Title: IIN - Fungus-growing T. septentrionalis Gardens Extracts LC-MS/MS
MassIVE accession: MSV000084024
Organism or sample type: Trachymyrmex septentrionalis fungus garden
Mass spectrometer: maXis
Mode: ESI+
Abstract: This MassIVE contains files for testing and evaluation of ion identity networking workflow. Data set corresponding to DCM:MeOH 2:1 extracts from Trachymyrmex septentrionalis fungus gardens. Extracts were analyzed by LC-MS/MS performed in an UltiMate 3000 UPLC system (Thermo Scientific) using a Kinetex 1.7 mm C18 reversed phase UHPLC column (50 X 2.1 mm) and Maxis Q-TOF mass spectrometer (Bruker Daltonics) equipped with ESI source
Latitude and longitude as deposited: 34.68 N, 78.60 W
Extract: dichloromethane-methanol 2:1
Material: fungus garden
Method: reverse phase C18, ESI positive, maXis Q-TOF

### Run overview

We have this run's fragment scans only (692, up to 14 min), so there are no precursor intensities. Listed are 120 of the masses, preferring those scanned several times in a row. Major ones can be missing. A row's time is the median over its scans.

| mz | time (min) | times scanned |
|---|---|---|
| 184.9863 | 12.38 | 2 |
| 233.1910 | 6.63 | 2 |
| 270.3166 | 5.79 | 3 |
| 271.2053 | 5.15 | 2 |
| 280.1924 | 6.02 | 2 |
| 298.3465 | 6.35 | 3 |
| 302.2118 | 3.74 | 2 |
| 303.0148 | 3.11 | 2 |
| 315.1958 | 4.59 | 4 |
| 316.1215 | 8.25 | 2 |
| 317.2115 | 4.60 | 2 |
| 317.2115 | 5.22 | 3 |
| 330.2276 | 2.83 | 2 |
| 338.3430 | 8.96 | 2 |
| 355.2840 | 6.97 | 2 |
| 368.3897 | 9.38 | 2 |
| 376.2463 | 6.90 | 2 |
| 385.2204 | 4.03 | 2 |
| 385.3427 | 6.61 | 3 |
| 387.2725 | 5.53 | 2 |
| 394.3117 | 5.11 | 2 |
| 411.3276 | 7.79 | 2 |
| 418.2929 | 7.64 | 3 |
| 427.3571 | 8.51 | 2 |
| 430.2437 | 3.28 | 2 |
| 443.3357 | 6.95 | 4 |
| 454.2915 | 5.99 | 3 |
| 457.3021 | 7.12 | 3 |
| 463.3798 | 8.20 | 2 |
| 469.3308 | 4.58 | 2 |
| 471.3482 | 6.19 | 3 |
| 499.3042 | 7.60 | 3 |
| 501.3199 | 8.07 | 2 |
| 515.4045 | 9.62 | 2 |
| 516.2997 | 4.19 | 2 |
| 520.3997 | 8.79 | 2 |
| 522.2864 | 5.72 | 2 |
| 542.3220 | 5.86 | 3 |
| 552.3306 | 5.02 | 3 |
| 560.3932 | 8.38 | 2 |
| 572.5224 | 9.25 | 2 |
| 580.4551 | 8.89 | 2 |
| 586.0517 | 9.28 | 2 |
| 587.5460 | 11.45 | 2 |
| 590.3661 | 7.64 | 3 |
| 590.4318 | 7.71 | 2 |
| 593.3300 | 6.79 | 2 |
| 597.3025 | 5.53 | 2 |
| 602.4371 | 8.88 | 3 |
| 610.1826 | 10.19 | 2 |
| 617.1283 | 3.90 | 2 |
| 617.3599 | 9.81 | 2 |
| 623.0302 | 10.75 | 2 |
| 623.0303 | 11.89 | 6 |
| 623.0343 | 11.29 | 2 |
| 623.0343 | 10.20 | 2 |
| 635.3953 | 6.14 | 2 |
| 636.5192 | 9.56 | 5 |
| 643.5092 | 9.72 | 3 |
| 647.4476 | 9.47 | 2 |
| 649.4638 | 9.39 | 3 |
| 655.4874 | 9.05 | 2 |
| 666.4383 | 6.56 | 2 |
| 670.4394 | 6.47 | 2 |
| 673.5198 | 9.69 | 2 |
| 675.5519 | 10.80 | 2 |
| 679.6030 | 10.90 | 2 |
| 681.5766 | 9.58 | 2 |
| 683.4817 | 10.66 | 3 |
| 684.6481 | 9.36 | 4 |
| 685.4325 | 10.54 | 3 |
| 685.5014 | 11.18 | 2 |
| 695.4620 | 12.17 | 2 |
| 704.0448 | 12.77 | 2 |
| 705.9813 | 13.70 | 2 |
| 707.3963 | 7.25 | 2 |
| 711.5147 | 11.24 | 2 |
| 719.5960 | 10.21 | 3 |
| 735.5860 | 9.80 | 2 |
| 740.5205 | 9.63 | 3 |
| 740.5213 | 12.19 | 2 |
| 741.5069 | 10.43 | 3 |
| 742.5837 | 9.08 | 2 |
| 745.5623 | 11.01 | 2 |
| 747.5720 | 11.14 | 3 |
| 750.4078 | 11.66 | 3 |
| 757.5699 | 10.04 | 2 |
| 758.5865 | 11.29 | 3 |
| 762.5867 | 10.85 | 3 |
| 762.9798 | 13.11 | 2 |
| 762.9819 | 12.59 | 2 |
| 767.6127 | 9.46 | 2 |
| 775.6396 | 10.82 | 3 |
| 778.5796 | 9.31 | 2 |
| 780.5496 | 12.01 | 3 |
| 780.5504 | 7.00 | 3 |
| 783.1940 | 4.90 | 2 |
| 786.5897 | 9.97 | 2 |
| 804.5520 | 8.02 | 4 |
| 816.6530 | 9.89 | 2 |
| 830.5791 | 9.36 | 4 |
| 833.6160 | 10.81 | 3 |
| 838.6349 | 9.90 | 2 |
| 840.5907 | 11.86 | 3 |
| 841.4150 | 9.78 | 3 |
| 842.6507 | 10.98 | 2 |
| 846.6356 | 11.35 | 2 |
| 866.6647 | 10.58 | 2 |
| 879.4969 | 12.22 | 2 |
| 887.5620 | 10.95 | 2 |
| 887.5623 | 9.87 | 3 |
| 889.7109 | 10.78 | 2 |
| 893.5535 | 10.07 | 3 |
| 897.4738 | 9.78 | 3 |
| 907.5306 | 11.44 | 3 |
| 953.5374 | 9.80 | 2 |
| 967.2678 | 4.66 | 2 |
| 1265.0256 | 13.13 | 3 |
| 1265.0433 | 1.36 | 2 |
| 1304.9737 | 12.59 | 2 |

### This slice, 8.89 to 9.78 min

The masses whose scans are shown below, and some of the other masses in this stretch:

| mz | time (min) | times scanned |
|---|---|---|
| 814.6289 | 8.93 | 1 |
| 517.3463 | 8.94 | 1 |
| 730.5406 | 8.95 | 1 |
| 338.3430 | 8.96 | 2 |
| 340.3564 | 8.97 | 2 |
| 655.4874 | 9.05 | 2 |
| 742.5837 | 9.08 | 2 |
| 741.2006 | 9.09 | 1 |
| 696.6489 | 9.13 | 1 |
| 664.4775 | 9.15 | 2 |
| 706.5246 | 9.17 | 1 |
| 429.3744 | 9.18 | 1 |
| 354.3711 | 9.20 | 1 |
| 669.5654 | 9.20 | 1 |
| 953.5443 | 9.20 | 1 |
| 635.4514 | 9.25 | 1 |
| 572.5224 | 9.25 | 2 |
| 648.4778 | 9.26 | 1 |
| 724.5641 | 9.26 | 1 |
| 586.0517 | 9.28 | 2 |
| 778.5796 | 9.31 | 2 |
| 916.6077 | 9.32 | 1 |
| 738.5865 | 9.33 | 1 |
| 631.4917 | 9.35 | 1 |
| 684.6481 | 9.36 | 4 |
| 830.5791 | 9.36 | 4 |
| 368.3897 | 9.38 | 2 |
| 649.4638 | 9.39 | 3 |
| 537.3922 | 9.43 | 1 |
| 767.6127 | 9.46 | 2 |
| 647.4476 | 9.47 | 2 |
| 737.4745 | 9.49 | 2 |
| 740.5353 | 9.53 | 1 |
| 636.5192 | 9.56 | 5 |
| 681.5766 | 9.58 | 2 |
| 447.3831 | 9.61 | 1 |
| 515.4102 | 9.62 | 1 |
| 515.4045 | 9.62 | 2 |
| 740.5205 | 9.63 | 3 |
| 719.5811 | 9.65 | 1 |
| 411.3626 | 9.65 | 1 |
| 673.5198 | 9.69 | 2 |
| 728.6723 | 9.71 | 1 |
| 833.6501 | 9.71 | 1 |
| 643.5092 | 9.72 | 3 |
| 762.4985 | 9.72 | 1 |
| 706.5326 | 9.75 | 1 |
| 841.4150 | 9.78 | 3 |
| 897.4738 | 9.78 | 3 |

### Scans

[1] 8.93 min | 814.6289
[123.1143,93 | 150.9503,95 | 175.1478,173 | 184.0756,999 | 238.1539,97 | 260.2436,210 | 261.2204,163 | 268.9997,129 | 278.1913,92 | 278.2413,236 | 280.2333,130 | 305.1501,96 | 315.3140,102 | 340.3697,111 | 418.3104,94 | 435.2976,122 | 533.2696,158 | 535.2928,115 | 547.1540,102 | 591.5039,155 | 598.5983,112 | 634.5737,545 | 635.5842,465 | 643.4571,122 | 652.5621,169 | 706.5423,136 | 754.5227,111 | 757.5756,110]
Probably PC 38:2, C46H88NO8P, as [M+H]+.
Peaks:
- m/z 175.1478 C13H19+
- m/z 184.0756 C12H10NO+
- m/z 261.2204 C18H29O+
- m/z 278.1913 C20H24N+
- m/z 305.1501 C14H26O5P+
- m/z 634.5737 C40H76NO4+
- m/z 706.5423 C38H77NO8P+
- m/z 757.5756 C43H82O8P+ (C3H7N lost)

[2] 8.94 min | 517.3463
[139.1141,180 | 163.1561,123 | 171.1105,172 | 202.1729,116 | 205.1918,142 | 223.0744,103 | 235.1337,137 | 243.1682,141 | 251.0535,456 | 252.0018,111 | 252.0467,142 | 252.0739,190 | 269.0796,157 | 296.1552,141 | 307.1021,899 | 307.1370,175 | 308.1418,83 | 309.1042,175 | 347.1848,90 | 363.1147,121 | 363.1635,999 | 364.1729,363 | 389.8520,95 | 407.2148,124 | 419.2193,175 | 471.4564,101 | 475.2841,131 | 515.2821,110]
Composition C31H50O4P+; not identified further. This scan alone may not settle the call. Some main peaks are unassigned, so the spectrum may be mixed.

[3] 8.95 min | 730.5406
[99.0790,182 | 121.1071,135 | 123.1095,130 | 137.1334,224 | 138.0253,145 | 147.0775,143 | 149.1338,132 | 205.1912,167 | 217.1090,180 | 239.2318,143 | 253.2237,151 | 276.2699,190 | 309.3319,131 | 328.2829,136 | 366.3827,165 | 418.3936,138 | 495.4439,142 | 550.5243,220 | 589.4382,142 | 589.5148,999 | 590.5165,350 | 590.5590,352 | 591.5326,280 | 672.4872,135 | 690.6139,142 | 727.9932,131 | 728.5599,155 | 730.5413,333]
Level 3: PE 35:2 | C40H76NO8P | [M+H]+. Sum composition; the individual chains are not resolved.
Peaks:
- m/z 99.0790 C6H11O+
- m/z 137.1334 C10H17+
- m/z 276.2699 C19H34N+
- m/z 328.2829 C19H38NO3+
- m/z 495.4439 C31H59O4+
- m/z 589.5148 C38H69O4+
- m/z 591.5326 C38H71O4+
- m/z 730.5413 precursor

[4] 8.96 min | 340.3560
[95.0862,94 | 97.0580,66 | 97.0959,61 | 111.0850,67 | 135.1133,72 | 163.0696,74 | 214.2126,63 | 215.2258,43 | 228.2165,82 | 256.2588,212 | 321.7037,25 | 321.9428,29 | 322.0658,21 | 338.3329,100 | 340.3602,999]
Composition C22H46NO+; not identified further. This scan alone may not settle the call.

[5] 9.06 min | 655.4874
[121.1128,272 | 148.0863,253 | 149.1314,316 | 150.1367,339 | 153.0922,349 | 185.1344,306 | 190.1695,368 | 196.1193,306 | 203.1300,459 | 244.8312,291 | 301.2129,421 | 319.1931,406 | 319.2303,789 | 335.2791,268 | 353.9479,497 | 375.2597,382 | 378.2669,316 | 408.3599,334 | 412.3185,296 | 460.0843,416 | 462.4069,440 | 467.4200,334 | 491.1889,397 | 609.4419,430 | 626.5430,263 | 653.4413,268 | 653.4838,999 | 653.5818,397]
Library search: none. No confident formula. Precursor loses C2H6O to 609.4419. Small ions: 153.0922 C9H13O2+.

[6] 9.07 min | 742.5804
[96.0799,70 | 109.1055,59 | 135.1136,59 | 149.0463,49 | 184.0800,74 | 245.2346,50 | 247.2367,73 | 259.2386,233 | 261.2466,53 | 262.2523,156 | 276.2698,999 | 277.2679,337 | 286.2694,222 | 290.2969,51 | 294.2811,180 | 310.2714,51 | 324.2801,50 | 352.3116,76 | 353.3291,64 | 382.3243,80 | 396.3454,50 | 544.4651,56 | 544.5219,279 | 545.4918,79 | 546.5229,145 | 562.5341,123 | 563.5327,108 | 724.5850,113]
Probably HexCer 36:2;O3, C42H79NO9, as [M+H]+.
Peaks:
- m/z 96.0799 C6H10N+
- m/z 184.0800 C5H14NO6+
- m/z 262.2523 C18H32N+
- m/z 276.2698 C19H34N+
- m/z 294.2811 C19H36NO+
- m/z 310.2714 C19H36NO2+
- m/z 396.3454 C24H46NO3+
- m/z 545.4918 C36H65O3+
- m/z 546.5229 C36H68NO2+
- m/z 562.5341 C40H68N+

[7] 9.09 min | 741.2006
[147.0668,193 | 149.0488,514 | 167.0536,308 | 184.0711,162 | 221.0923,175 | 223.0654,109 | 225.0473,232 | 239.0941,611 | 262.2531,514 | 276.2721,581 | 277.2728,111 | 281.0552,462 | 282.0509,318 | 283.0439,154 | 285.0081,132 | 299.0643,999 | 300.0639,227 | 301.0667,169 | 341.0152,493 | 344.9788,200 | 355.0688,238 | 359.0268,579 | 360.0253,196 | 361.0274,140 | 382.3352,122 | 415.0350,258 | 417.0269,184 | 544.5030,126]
Likely siloxane background ion. This scan alone may not settle the call.

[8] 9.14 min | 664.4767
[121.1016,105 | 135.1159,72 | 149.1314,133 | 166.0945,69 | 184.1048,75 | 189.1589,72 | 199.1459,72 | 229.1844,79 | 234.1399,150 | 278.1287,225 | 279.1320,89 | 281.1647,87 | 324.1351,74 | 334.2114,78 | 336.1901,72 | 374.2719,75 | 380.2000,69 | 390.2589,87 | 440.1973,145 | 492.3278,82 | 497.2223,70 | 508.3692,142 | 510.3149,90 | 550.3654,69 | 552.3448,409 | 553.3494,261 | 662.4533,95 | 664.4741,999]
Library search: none. No confident formula. Small ions: 121.1016 C9H13+.

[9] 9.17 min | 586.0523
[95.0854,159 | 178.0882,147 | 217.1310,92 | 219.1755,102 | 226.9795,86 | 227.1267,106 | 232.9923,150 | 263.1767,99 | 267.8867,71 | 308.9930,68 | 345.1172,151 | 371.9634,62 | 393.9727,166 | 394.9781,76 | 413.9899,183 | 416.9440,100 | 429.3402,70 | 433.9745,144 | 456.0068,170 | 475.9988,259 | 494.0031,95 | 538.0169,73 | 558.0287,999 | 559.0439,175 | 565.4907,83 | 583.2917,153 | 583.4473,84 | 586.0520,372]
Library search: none. No confident formula. Precursor loses HCN to 559.0439. Small ions: 95.0854 C7H11+.

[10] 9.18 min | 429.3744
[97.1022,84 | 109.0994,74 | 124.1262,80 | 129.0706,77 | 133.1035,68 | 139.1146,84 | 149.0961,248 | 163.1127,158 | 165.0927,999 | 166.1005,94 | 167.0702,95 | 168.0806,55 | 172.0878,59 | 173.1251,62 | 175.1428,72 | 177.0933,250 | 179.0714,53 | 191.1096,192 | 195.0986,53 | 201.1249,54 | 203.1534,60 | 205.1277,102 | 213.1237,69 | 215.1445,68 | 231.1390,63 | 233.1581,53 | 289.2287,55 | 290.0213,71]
Ion formula probably C29H49O2+. Some main peaks are unassigned, so the spectrum may be mixed.

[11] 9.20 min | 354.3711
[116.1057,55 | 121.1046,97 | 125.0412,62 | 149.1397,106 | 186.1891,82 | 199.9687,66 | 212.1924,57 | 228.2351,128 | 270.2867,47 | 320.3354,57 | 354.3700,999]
Ion formula probably C23H48NO+. This scan alone may not settle the call.

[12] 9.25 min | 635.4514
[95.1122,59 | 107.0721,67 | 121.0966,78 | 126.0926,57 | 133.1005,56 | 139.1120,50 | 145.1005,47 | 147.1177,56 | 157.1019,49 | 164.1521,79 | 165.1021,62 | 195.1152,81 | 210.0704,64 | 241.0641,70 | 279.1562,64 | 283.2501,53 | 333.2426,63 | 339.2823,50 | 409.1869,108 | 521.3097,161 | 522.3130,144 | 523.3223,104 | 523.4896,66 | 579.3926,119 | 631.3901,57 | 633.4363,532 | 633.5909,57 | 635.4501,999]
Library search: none. No confident formula. Precursor loses C4H8 to 579.3926. Small ions: 157.1019 C12H13+, 147.1177 C11H15+, 126.0926 C7H12NO+.

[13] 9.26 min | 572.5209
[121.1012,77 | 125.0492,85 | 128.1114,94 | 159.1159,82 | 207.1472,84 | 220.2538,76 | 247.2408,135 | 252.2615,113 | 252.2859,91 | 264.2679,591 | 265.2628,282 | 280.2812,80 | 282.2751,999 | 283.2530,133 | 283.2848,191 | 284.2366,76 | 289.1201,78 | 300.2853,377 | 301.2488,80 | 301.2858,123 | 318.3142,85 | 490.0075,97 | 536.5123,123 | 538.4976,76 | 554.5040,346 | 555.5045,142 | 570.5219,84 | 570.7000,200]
Composition C34H70NO5+; not identified further. This scan alone may not settle the call. Some main peaks are unassigned, so the spectrum may be mixed.

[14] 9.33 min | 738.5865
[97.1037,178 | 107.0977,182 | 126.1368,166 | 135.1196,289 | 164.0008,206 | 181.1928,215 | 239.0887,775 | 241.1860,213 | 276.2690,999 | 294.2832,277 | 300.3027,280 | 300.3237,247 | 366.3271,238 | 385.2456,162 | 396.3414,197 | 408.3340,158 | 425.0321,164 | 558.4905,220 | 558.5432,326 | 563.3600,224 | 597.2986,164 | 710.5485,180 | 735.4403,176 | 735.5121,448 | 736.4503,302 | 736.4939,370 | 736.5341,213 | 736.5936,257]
Ion formula probably C43H80NO8+. Some main peaks are unassigned, so the spectrum may be mixed.

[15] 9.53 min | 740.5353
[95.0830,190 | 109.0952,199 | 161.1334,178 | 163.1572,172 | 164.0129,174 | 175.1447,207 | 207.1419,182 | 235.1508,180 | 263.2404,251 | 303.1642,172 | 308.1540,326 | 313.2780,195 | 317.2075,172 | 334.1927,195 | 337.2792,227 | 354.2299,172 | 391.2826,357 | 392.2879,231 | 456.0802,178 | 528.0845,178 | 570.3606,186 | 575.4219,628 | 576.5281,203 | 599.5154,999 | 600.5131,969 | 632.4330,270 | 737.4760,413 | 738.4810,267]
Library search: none. No confident formula. Precursor loses C2H8NO4P to 599.5154. Small ions: 161.1334 C12H17+.

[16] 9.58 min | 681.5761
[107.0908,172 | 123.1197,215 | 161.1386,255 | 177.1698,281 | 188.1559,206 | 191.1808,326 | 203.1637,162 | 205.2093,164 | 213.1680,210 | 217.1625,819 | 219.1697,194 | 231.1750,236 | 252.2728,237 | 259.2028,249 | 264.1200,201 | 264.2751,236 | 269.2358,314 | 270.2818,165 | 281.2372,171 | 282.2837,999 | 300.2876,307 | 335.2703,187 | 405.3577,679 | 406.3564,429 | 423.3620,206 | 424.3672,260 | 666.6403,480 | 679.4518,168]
Ion formula probably C40H77N2O6+. Some main peaks are unassigned, so the spectrum may be mixed.

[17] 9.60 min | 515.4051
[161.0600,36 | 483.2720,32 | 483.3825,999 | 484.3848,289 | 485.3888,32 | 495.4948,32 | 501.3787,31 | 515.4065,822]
Tentatively COC(C)(C)CCCC(C)(O)C1CCC2(C)C1C(O)CC1C3(C)CCC(O)C(C)(C)C3CCC12C (C31H56O4, [M+Na]+). This scan alone may not settle the call.
Peaks:
- m/z 483.3825 C30H52NaO3+ (CH4O lost)
- m/z 515.4065 precursor
Structure candidates for C31H56O4 [M+Na]+, most likely first:
- COC(C)(C)CCCC(C)(O)C1CCC2(C)C1C(O)CC1C3(C)CCC(O)C(C)(C)C3CCC12C, p=66%
- something else, p=34%

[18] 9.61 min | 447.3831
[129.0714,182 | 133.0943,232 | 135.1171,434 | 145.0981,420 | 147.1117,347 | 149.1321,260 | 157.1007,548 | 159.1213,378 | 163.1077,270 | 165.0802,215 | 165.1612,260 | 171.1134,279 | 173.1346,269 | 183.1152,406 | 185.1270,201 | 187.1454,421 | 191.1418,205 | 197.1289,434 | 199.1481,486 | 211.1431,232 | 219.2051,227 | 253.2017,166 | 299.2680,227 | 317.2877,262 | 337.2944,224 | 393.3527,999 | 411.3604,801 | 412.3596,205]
Ion formula probably C29H51O3+. Some main peaks are unassigned, so the spectrum may be mixed.

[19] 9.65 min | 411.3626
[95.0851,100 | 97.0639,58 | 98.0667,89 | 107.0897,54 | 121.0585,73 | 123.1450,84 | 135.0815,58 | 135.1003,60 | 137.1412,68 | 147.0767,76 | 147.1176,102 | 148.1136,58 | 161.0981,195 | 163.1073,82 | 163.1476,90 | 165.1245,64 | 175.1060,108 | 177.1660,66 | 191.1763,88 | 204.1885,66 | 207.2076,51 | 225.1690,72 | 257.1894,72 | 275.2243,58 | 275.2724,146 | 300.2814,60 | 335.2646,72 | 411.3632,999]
Ion formula probably C29H47O+.

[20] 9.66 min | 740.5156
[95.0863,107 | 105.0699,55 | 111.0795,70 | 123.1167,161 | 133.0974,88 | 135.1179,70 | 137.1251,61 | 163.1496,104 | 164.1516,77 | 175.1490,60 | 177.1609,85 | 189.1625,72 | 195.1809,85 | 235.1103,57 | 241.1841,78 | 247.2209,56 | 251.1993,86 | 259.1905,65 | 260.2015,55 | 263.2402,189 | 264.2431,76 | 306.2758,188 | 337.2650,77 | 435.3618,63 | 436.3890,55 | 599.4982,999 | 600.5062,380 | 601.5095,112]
C41H75NO8P+; most likely C41H74NO8P as [M+H]+. No structure assigned.
Peaks:
- m/z 95.0863 C7H11+
- m/z 105.0699 C8H9+
- m/z 111.0795 C7H11O+
- m/z 123.1167 C9H15+
- m/z 135.1179 C10H15+
- m/z 175.1490 C13H19+
- m/z 189.1625 C14H21+
- m/z 251.1993 C16H27O2+
- m/z 259.1905 C14H27O4+
- m/z 260.2015 C17H26NO+
- m/z 436.3890 C24H55NO3P+
- m/z 600.5062 C35H71NO4P+

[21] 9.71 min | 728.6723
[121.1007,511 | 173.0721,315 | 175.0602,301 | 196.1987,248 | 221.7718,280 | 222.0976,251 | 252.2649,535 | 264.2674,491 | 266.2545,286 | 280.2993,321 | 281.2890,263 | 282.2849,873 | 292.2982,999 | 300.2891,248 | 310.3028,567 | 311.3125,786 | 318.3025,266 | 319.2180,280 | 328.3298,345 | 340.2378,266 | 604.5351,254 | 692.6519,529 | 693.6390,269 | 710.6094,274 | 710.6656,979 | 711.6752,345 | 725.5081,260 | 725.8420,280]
A weak lead: Cer 44:0;O5, C44H89NO6, [M+H]+.

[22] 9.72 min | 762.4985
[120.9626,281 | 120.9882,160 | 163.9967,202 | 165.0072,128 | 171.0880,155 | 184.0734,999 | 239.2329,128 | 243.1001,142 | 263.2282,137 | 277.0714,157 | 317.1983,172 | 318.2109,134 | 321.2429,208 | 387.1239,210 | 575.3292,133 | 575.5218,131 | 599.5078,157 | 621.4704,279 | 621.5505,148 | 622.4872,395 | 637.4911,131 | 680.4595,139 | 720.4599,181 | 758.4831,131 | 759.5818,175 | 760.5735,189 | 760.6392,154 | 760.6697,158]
Ion formula probably C41H74NNaO8P+. This scan alone may not settle the call.
Peaks:
- m/z 120.9882 C4H2NaO3+
- m/z 321.2429 C20H33O3+
- m/z 599.5078 C39H67O4+
- m/z 622.4872 C40H64NO4+
- m/z 720.4599 C38H68NNaO8P+ (C3H6 lost)

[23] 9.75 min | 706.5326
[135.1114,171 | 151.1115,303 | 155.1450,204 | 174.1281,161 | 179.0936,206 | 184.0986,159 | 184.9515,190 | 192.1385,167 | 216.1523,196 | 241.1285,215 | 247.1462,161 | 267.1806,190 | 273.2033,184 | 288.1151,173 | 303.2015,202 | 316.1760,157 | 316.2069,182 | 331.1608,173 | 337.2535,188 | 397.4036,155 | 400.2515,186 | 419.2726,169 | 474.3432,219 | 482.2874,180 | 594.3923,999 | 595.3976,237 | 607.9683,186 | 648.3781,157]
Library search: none. No confident formula. Small ions: 174.1281 C12H16N+, 135.1114 C5H15N2O2+.

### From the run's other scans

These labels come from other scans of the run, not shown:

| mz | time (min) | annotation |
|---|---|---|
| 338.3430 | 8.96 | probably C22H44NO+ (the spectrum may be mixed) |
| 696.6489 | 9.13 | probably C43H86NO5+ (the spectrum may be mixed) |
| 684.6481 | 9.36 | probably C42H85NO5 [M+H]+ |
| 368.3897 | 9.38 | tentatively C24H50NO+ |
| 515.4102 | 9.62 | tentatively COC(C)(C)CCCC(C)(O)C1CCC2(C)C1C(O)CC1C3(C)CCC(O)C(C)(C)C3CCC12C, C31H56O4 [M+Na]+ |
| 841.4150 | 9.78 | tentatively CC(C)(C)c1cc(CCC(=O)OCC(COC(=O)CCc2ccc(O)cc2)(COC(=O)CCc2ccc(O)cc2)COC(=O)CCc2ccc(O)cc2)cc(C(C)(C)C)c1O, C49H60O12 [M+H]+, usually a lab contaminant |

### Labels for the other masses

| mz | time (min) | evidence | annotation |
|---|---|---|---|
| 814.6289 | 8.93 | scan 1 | likely PC 38:2, C46H88NO8P [M+H]+ |
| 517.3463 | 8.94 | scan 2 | probably C31H50O4P+ (the spectrum may be mixed) |
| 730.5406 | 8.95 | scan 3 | PE 35:2, C40H76NO8P [M+H]+ |
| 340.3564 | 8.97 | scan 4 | probably C22H46NO+ |
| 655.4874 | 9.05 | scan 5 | unlabelled |
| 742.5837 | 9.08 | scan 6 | likely HexCer 36:2;O3, C42H79NO9 [M+H]+ |
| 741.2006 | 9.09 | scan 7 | probably a siloxane background ion |
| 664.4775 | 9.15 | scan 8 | unlabelled |
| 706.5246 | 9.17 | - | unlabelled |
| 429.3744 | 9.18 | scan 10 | tentatively C29H49O2+ (the spectrum may be mixed) |
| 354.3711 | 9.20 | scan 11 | tentatively C23H48NO+ |
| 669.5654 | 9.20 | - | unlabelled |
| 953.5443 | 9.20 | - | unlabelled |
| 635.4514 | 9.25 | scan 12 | unlabelled |
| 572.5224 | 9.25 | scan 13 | probably C34H70NO5+ (the spectrum may be mixed) |
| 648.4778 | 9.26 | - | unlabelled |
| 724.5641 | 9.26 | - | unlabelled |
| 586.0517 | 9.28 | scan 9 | unlabelled |
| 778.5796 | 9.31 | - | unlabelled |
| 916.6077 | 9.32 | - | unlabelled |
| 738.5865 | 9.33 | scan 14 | tentatively C43H80NO8+ (the spectrum may be mixed) |
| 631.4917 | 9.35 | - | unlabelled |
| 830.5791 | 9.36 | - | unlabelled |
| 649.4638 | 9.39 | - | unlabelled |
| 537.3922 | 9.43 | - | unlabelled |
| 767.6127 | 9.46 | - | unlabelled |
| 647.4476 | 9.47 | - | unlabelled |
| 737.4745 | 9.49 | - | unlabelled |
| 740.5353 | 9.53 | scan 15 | unlabelled |
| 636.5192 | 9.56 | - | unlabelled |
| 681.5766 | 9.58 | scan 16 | tentatively C40H77N2O6+ (the spectrum may be mixed) |
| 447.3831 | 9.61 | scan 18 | tentatively C29H51O3+ (the spectrum may be mixed) |
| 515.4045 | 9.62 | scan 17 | tentatively COC(C)(C)CCCC(C)(O)C1CCC2(C)C1C(O)CC1C3(C)CCC(O)C(C)(C)C3CCC12C, C31H56O4 [M+Na]+ |
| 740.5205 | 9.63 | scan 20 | probably C41H74NO8P [M+H]+ |
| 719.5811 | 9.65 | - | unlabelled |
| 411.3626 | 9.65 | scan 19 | tentatively C29H47O+ |
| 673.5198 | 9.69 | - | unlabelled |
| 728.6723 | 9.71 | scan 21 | tentatively Cer 44:0;O5, C44H89NO6 [M+H]+ |
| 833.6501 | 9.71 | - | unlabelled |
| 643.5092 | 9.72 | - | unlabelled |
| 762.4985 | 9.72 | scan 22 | tentatively C41H74NNaO8P+ |
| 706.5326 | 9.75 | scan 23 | unlabelled |
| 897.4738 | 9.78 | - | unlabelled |